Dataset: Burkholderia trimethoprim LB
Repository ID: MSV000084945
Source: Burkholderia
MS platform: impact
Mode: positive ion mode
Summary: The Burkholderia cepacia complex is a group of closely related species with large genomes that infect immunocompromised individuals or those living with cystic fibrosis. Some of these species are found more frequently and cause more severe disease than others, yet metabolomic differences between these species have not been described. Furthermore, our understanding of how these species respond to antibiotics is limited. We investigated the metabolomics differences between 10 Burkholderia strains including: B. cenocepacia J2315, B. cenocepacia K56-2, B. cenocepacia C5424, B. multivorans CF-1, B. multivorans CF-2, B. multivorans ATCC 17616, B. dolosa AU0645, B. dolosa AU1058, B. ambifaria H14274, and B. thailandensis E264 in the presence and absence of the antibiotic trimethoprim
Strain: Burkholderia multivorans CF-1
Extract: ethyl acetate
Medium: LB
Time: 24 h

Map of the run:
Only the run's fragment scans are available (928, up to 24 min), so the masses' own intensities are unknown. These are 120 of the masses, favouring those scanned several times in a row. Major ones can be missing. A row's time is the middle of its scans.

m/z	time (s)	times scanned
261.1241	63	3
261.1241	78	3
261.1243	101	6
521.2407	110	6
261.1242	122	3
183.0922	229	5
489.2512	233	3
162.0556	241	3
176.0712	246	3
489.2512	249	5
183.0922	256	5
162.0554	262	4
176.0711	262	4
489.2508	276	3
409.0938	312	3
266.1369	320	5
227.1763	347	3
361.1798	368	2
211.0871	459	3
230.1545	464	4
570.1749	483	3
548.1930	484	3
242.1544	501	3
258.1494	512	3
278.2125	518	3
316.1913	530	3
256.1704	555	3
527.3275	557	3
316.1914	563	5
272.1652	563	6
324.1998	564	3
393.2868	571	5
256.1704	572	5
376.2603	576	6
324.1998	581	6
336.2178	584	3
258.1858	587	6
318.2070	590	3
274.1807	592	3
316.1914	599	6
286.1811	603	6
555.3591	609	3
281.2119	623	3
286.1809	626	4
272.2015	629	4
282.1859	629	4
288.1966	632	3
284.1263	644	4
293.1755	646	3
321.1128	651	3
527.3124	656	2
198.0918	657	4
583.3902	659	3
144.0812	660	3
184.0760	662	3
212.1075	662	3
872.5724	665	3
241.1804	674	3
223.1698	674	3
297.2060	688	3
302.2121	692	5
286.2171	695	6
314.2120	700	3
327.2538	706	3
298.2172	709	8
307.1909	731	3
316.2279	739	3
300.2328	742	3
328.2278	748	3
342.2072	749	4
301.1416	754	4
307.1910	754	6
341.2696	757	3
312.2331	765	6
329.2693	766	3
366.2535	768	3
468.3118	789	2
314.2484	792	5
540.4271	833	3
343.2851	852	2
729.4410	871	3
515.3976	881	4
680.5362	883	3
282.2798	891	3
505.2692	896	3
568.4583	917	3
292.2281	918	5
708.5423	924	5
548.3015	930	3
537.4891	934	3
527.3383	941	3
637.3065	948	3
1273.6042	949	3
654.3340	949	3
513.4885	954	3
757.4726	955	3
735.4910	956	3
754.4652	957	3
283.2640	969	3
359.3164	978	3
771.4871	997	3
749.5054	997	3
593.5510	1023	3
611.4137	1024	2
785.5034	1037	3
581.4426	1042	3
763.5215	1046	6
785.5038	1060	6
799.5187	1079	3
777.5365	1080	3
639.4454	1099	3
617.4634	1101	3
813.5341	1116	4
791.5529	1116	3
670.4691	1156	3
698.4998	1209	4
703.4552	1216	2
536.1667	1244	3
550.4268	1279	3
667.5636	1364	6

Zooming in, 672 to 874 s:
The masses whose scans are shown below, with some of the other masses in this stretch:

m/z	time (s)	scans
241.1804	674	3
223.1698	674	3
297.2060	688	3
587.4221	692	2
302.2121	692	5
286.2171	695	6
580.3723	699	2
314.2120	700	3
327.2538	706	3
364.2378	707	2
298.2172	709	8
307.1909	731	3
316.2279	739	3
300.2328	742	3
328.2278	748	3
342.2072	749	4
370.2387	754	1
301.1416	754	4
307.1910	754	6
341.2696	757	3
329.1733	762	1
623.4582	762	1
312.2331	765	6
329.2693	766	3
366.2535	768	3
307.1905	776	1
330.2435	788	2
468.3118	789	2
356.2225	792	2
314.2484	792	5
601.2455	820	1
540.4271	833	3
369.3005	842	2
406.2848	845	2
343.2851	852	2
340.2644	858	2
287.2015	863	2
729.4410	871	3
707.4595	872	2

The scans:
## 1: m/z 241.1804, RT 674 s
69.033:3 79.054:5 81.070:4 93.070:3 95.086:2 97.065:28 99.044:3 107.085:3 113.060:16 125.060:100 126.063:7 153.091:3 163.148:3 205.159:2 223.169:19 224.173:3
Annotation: Ion formula C14H25O3+; adduct and structure open.
Peaks:
- 79.054: C6H7+ (C8H18O3 lost)
- 97.065: C6H9O+ (C8H16O2 lost)
- 113.060: C6H9O2+ (C8H16O lost)
- 125.060: C7H9O2+ (C7H16O lost)
- 223.169: C14H23O2+ (H2O lost)

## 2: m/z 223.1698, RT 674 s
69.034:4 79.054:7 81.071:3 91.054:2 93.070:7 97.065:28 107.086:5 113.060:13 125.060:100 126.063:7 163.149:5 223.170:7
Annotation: Ion formula C14H23O2+; adduct and structure open.
Peaks:
- 69.034: C4H5O+ (C10H18O lost)
- 79.054: C6H7+ (C8H16O2 lost)
- 93.070: C7H9+ (C7H14O2 lost)
- 97.065: C6H9O+ (C8H14O lost)
- 107.086: C8H11+ (C6H12O2 lost)
- 113.060: C6H9O2+ (C8H14 lost)
- 125.060: C7H9O2+ (C7H14 lost)
- 163.149: C12H19+ (C2H4O2 lost)
- 223.170: precursor

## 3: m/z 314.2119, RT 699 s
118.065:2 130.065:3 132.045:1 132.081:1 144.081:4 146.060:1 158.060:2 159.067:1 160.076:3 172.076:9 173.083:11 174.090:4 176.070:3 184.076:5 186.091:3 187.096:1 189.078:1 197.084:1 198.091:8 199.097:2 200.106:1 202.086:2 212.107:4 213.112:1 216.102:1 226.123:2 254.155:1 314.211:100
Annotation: Formula C20H27NO2 ([M+H]+), rings plus double bonds: 8. No structure assigned.
Peaks:
- 118.065: C8H8N+ (C12H20O2 lost)
- 130.065: C9H8N+ (C11H20O2 lost)
- 132.045: C8H6NO+ (C12H22O lost)
- 132.081: C9H10N+ (C11H18O2 lost)
- 144.081: C10H10N+ (C10H18O2 lost)
- 146.060: C9H8NO+ (C11H20O lost)
- 158.060: C10H8NO+ (C10H20O lost)
- 160.076: C10H10NO+ (C10H18O lost)
- 172.076: C11H10NO+ (C9H18O lost)
- 173.083: C11H11NO+•
- 176.070: C10H10NO2+ (C10H18 lost)
- 184.076: C12H10NO+ (C8H18O lost)
- 186.091: C12H12NO+ (C8H16O lost)
- 189.078: C11H11NO2+•
- 197.084: C13H11NO+•
- 198.091: C13H12NO+ (C7H16O lost)
- 202.086: C12H12NO2+ (C8H16 lost)
- 212.107: C14H14NO+ (C6H14O lost)
- 216.102: C13H14NO2+ (C7H14 lost)
- 226.123: C15H16NO+ (C5H12O lost)
- 314.211: precursor

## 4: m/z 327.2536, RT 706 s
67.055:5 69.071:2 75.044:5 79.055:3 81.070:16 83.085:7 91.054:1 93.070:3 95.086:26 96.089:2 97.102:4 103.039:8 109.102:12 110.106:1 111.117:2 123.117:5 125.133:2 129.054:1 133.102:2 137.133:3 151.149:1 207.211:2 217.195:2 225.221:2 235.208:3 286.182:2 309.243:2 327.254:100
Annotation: C19H35O4+; most likely C19H34O4 as [M+H]+. No structure assigned.
Peaks:
- 67.055: C5H7+
- 69.071: C5H9+
- 75.044: C3H7O2+
- 79.055: C6H7+
- 81.070: C6H9+
- 83.085: C6H11+
- 91.054: C7H7+
- 93.070: C7H9+
- 95.086: C7H11+
- 97.102: C7H13+
- 103.039: C4H7O3+
- 109.102: C8H13+
- 111.117: C8H15+
- 123.117: C9H15+
- 125.133: C9H17+
- 129.054: C6H9O3+ (C13H26O lost)
- 133.102: C10H13+
- 137.133: C10H17+ (C9H18O4 lost)
- 151.149: C11H19+ (C8H16O4 lost)
- 207.211: C15H27+ (C4H8O4 lost)
- 217.195: C16H25+
- 225.221: C15H29O+ (C4H6O3 lost)
- 309.243: C19H33O3+ (H2O lost)
- 327.254: precursor

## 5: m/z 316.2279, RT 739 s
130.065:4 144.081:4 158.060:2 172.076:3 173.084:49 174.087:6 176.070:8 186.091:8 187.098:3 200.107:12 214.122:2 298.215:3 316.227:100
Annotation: C20H30NO2+; most likely C20H29NO2 as [M+H]+. No structure assigned. Class: Quinolines and derivatives.
Candidates for C20H29NO2 [M+H]+, with the chance of each:
- 2-decyl-1-hydroxy-3-methylquinolin-4-one, CCCCCCCCCCc1c(C)c(=O)c2ccccc2n1O (16%)
- 3-decyl-1-hydroxy-2-methylquinolin-4-one, CCCCCCCCCCc1c(C)n(O)c2ccccc2c1=O (7%)
- 1-methoxy-3-methyl-2-nonylquinolin-4-one, CCCCCCCCCc1c(C)c(=O)c2ccccc2n1OC (6%)
- not listed (71%)
Peaks:
- 130.065: C9H8N+ (C11H22O2 lost)
- 144.081: C10H10N+ (C10H20O2 lost)
- 158.060: C10H8NO+ (C10H22O lost)
- 172.076: C11H10NO+ (C9H20O lost)
- 173.084: C11H11NO+•
- 176.070: C10H10NO2+ (C10H20 lost)
- 186.091: C12H12NO+ (C8H18O lost)
- 200.107: C13H14NO+ (C7H16O lost)
- 214.122: C14H16NO+ (C6H14O lost)
- 316.227: precursor

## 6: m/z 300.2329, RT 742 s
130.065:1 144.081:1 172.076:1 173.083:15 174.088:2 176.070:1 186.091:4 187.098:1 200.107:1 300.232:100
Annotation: C20H30NO+; most likely C20H29NO as [M+H]+. No structure assigned. Class: Quinolines and derivatives.
Candidates for C20H29NO [M+H]+, with the chance of each:
- 2-decyl-3-methyl-1H-quinolin-4-one, CCCCCCCCCCc1[nH]c2ccccc2c(=O)c1C (in silico) (19%)
- 2-Undecyl-4(1H)-quinolinone, CCCCCCCCCCCc1cc(=O)c2ccccc2[nH]1 (4%)
- CCCCCCCCCCc1cc(OC)c2ccccc2n1 (4%)
- 2-(6,7-dimethyloctyl)-3-methyl-1H-quinolin-4-one, Cc1c(CCCCCC(C)C(C)C)[nH]c2ccccc2c1=O (4%)
- 1-methyl-2-n-decylquinolin-4(1h)-one, CCCCCCCCCCc1cc(=O)c2ccccc2n1C (3%)
- not listed (66%)
Peaks:
- 144.081: C10H10N+ (C10H20O lost)
- 173.083: C11H11NO+•
- 186.091: C12H12NO+ (C8H18 lost)
- 200.107: C13H14NO+ (C7H16 lost)
- 300.232: precursor

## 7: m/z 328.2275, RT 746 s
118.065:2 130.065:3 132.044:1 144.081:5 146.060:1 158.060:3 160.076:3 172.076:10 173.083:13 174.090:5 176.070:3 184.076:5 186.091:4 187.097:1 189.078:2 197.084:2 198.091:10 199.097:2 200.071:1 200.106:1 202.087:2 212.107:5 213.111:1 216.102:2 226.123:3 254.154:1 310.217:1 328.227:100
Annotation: Formula C21H29NO2 ([M+H]+), rings plus double bonds: 8. No structure assigned.
Peaks:
- 118.065: C8H8N+
- 130.065: C9H8N+ (C12H22O2 lost)
- 132.044: C8H6NO+ (C13H24O lost)
- 144.081: C10H10N+ (C11H20O2 lost)
- 146.060: C9H8NO+ (C12H22O lost)
- 158.060: C10H8NO+ (C11H22O lost)
- 160.076: C10H10NO+ (C11H20O lost)
- 172.076: C11H10NO+ (C10H20O lost)
- 173.083: C11H11NO+•
- 176.070: C10H10NO2+ (C11H20 lost)
- 184.076: C12H10NO+ (C9H20O lost)
- 186.091: C12H12NO+ (C9H18O lost)
- 189.078: C11H11NO2+•
- 197.084: C13H11NO+•
- 198.091: C13H12NO+ (C8H18O lost)
- 200.071: C12H10NO2+ (C9H20 lost)
- 202.087: C12H12NO2+ (C9H18 lost)
- 212.107: C14H14NO+ (C7H16O lost)
- 216.102: C13H14NO2+ (C8H16 lost)
- 226.123: C15H16NO+ (C6H14O lost)
- 254.154: C17H20NO+ (C4H10O lost)
- 310.217: C21H28NO+ (H2O lost)
- 328.227: precursor

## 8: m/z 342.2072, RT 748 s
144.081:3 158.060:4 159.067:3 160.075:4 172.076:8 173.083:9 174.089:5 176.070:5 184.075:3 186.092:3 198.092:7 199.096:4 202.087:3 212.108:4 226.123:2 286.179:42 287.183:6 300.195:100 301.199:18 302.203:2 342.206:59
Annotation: Ion formula C21H28NO3+; adduct and structure open. Class: Quinolines and derivatives.
Peaks:
- 160.075: C10H10NO+ (C11H18O2 lost)
- 172.076: C11H10NO+ (C10H18O2 lost)
- 176.070: C10H10NO2+ (C11H18O lost)
- 198.092: C13H12NO+ (C8H16O2 lost)
- 212.108: C14H14NO+ (C7H14O2 lost)
- 286.179: C18H24NO2+ (C3H4O lost)
- 300.195: C19H26NO2+ (C2H2O lost)
- 342.206: precursor

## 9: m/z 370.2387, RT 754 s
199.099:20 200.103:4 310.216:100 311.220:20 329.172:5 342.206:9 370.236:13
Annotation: Ion formula C23H32NO3+; adduct and structure open.
Candidates for C23H31NO3 [M+H]+, with the chance of each:
- Norgestimate, C#CC1(OC(C)=O)CCC2C3CCC4=CC(=NO)CCC4C3CCC21CC (13%)
- not listed (87%)
Peaks:
- 199.099: C13H13NO+•
- 310.216: C21H28NO+ (C2H4O2 lost)
- 342.206: C21H28NO3+ (C2H4 lost)
- 370.236: precursor

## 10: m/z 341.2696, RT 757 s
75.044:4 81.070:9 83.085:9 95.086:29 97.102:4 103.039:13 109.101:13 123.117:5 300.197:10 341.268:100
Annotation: Ion formula C20H37O4+; adduct and structure open.
Candidates for C20H38O5 [M+H-H2O]+, with the chance of each:
- (2-formyloxy-3-hydroxypropyl) hexadecanoate, CCCCCCCCCCCCCCCC(=O)OCC(CO)OC=O (7%)
- (3-formyloxy-2-hydroxypropyl) hexadecanoate, CCCCCCCCCCCCCCCC(=O)OCC(O)COC=O (3%)
- not listed (90%)
Peaks:
- 75.044: C3H7O2+
- 81.070: C6H9+
- 83.085: C6H11+
- 95.086: C7H11+
- 97.102: C7H13+
- 103.039: C4H7O3+
- 109.101: C8H13+
- 123.117: C9H15+
- 341.268: precursor

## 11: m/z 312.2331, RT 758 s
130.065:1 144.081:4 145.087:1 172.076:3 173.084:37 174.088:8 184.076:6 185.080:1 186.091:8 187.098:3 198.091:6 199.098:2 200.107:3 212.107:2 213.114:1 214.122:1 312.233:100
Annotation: [M+H]+ of C21H29NO; a weak lead is CCCCCCCCC=CCc1[nH]c2ccccc2c(=O)c1C or something close to it. Class: Quinolines and derivatives.
Peaks:
- 144.081: C10H10N+ (C11H20O lost)
- 172.076: C11H10NO+ (C10H20 lost)
- 173.084: C11H11NO+•
- 184.076: C12H10NO+ (C9H20 lost)
- 186.091: C12H12NO+ (C9H18 lost)
- 198.091: C13H12NO+ (C8H18 lost)
- 200.107: C13H14NO+ (C8H16 lost)
- 212.107: C14H14NO+ (C7H16 lost)
- 312.233: precursor

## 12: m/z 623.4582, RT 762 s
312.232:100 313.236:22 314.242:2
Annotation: Comes out with scan 11, and together they fit one molecule, C21H29NO, as [M+H]+ there and [2M+H]+ here. So this ion is probably C42H59N2O2+.
Peaks:
- 312.232: C21H30NO+

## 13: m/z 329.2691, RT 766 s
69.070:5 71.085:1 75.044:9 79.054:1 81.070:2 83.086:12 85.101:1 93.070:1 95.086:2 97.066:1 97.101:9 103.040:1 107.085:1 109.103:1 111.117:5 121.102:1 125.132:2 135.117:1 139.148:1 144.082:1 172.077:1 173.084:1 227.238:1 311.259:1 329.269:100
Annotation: Ion formula C19H37O4+; adduct and structure open.
Peaks:
- 69.070: C5H9+
- 71.085: C5H11+
- 75.044: C3H7O2+
- 79.054: C6H7+
- 81.070: C6H9+
- 83.086: C6H11+
- 85.101: C6H13+
- 93.070: C7H9+
- 95.086: C7H11+
- 97.101: C7H13+
- 103.040: C4H7O3+
- 107.085: C8H11+
- 111.117: C8H15+
- 121.102: C9H13+
- 125.132: C9H17+
- 135.117: C10H15+
- 139.148: C10H19+ (C9H18O4 lost)
- 227.238: C15H31O+ (C4H6O3 lost)
- 311.259: C19H35O3+ (H2O lost)
- 329.269: precursor

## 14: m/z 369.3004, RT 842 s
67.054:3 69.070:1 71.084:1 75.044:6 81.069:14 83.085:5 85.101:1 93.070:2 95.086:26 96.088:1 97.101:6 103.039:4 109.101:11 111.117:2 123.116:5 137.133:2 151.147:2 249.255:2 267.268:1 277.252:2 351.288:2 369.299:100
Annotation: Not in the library, but it fragments like C18-HSL (CCCCCCCCCCCCCCCCCC(=O)NC1CCOC1=O) offset by +0.9840 = +O -HN. Formula C22H40O4, [M+H]+. The scaffold is a hypothesis.
Peaks:
- 67.054: C5H7+
- 69.070: C5H9+
- 75.044: C3H7O2+
- 81.069: C6H9+
- 83.085: C6H11+
- 85.101: C6H13+
- 95.086: C7H11+
- 97.101: C7H13+
- 103.039: C4H7O3+
- 109.101: C8H13+
- 111.117: C8H15+
- 123.116: C9H15+
- 137.133: C10H17+
- 151.147: C11H19+
- 267.268: C18H35O+ (C4H6O3 lost)
- 351.288: C22H39O3+ (H2O lost)
- 369.299: precursor

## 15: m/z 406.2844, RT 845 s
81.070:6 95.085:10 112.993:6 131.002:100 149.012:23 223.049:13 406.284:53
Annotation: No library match. Formula: undetermined. Low-mass fragments fit 95.085 C7H11+, 81.070 C6H9+.

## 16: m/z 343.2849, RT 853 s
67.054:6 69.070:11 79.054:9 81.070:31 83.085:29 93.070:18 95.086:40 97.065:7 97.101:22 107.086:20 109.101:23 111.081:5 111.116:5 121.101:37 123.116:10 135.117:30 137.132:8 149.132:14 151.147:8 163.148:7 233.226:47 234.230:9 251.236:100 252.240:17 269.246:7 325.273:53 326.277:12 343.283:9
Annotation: Lipid MG 17:1 (C20H38O4, [M+H]+); chains and positions are not fixed.
Peaks:
- 67.054: C5H7+
- 69.070: C5H9+
- 79.054: C6H7+
- 81.070: C6H9+
- 83.085: C6H11+
- 93.070: C7H9+
- 95.086: C7H11+
- 97.065: C6H9O+
- 97.101: C7H13+
- 107.086: C8H11+
- 109.101: C8H13+
- 111.081: C7H11O+
- 111.116: C8H15+
- 121.101: C9H13+
- 123.116: C9H15+
- 135.117: C10H15+
- 137.132: C10H17+
- 149.132: C11H17+
- 151.147: C11H19+ (C9H20O4 lost)
- 163.148: C12H19+
- 233.226: C17H29+
- 251.236: C17H31O+ (C3H8O3 lost)
- 325.273: C20H37O3+ (H2O lost)
- 343.283: precursor

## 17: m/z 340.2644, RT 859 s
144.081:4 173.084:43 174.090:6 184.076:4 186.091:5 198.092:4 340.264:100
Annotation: C23H34NO+; most likely C23H33NO as [M+H]+. No structure assigned. Class: Quinolines and derivatives.
Peaks:
- 144.081: C10H10N+ (C13H24O lost)
- 173.084: C11H11NO+•
- 184.076: C12H10NO+ (C11H24 lost)
- 186.091: C12H12NO+ (C11H22 lost)
- 198.092: C13H12NO+ (C10H22 lost)
- 340.264: precursor

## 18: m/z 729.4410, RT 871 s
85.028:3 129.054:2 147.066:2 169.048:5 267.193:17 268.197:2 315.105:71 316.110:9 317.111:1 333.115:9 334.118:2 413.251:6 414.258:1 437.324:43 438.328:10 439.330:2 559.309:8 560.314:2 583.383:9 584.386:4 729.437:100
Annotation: C36H66NaO13+; most likely C36H66O13 as [M+Na]+. No structure assigned. Class: Fatty Acyls.
Candidates for C36H66O13 [M+Na]+, with the chance of each:
- CCCCCCCCCCCC(CC(=O)OC(CCCCCCC)CC(=O)O)OC1OC(C)C(O)C(O)C1OC1OC(C)C(O)C(O)C1O (in silico) (19%)
- not listed (81%)
Peaks:
- 169.048: C6H10NaO4+
- 267.193: C14H28NaO3+
- 315.105: C12H20NaO8+
- 333.115: C12H22NaO9+
- 413.251: C20H38NaO7+
- 437.324: C24H46NaO5+
- 559.309: C26H48NaO11+ (C10H18O2 lost)
- 729.437: precursor

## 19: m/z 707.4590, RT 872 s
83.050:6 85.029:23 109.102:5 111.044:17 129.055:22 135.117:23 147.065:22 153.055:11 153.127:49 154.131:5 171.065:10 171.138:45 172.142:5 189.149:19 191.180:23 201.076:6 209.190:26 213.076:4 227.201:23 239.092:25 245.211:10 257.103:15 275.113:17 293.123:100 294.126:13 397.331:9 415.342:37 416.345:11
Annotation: Appears at about the same time as scan 18, and the two masses fit one molecule, C36H66O13, as [M+Na]+ there and [M+H]+ here. So this ion is probably C36H67O13+.
Candidates for C36H66O13 [M+H]+, with the chance of each:
- CCCCCCCCCCCC(CC(=O)OC(CCCCCCC)CC(=O)O)OC1OC(C)C(O)C(O)C1OC1OC(C)C(O)C(O)C1O (in silico) (9%)
- CCCCCCCCCCCC(CC(=O)O)OC(=O)CC(CCCCCCC)OC1OC(C)C(O)C(O)C1OC1OC(C)C(O)C(O)C1O (in silico) (5%)
- not listed (86%)
Peaks:
- 83.050: C5H7O+
- 85.029: C4H5O2+
- 109.102: C8H13+
- 111.044: C6H7O2+
- 129.055: C6H9O3+
- 135.117: C10H15+
- 147.065: C6H11O4+
- 153.055: C8H9O3+
- 153.127: C10H17O+
- 171.065: C8H11O4+
- 171.138: C10H19O2+
- 189.149: C10H21O3+
- 191.180: C14H23+
- 201.076: C9H13O5+
- 209.190: C14H25O+
- 213.076: C10H13O5+
- 227.201: C14H27O2+
- 239.092: C12H15O5+
- 245.211: C14H29O3+
- 257.103: C12H17O6+
- 275.113: C12H19O7+
- 293.123: C12H21O8+
- 397.331: C24H45O4+
- 415.342: C24H47O5+

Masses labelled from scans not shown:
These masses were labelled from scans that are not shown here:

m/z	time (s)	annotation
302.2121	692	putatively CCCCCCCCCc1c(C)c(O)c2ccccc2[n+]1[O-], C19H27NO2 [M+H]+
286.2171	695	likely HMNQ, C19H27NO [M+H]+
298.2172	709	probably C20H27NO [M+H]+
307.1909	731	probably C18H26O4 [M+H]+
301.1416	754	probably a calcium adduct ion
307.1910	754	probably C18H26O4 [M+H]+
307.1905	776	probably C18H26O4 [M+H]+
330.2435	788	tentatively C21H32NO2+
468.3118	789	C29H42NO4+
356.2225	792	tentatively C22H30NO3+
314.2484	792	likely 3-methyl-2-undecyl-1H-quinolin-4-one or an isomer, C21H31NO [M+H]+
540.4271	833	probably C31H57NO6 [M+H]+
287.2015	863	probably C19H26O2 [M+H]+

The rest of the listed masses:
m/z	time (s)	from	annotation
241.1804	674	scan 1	C14H25O3+
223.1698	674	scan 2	C14H23O2+
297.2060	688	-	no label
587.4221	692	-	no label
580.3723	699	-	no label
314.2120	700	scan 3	probably C20H27NO2 [M+H]+
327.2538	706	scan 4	probably C19H34O4 [M+H]+
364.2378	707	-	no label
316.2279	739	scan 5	probably C20H29NO2 [M+H]+
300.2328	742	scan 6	probably C20H29NO [M+H]+
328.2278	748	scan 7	probably C21H29NO2 [M+H]+
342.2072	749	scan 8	C21H28NO3+
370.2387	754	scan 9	C23H32NO3+
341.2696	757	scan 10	C20H37O4+
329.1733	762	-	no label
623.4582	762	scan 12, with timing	probably [2M+H]+ of the molecule that gives 312.2331 (tentatively CCCCCCCCC=CCc1[nH]c2ccccc2c(=O)c1C or an isomer)
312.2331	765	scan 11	tentatively CCCCCCCCC=CCc1[nH]c2ccccc2c(=O)c1C or an isomer, C21H29NO [M+H]+
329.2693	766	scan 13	C19H37O4+
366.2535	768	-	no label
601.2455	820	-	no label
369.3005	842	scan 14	probably C22H40O4 [M+H]+
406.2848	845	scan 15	no label
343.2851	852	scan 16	MG 17:1, C20H38O4 [M+H]+
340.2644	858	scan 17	probably C23H33NO [M+H]+
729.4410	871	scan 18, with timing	probably [M+Na]+ of the molecule that gives 707.4595 (C36H66O13)
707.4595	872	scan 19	probably C36H66O13 [M+H]+

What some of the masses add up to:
- At 765 s, 2 masses probably come from one molecule, tentatively CCCCCCCCC=CCc1[nH]c2ccccc2c(=O)c1C or an isomer (C21H29NO): 312.2331 [M+H]+ and 623.4582 [2M+H]+.
- At 872 s, 2 masses probably come from one molecule, C36H66O13: 707.4595 [M+H]+ and 729.4410 [M+Na]+.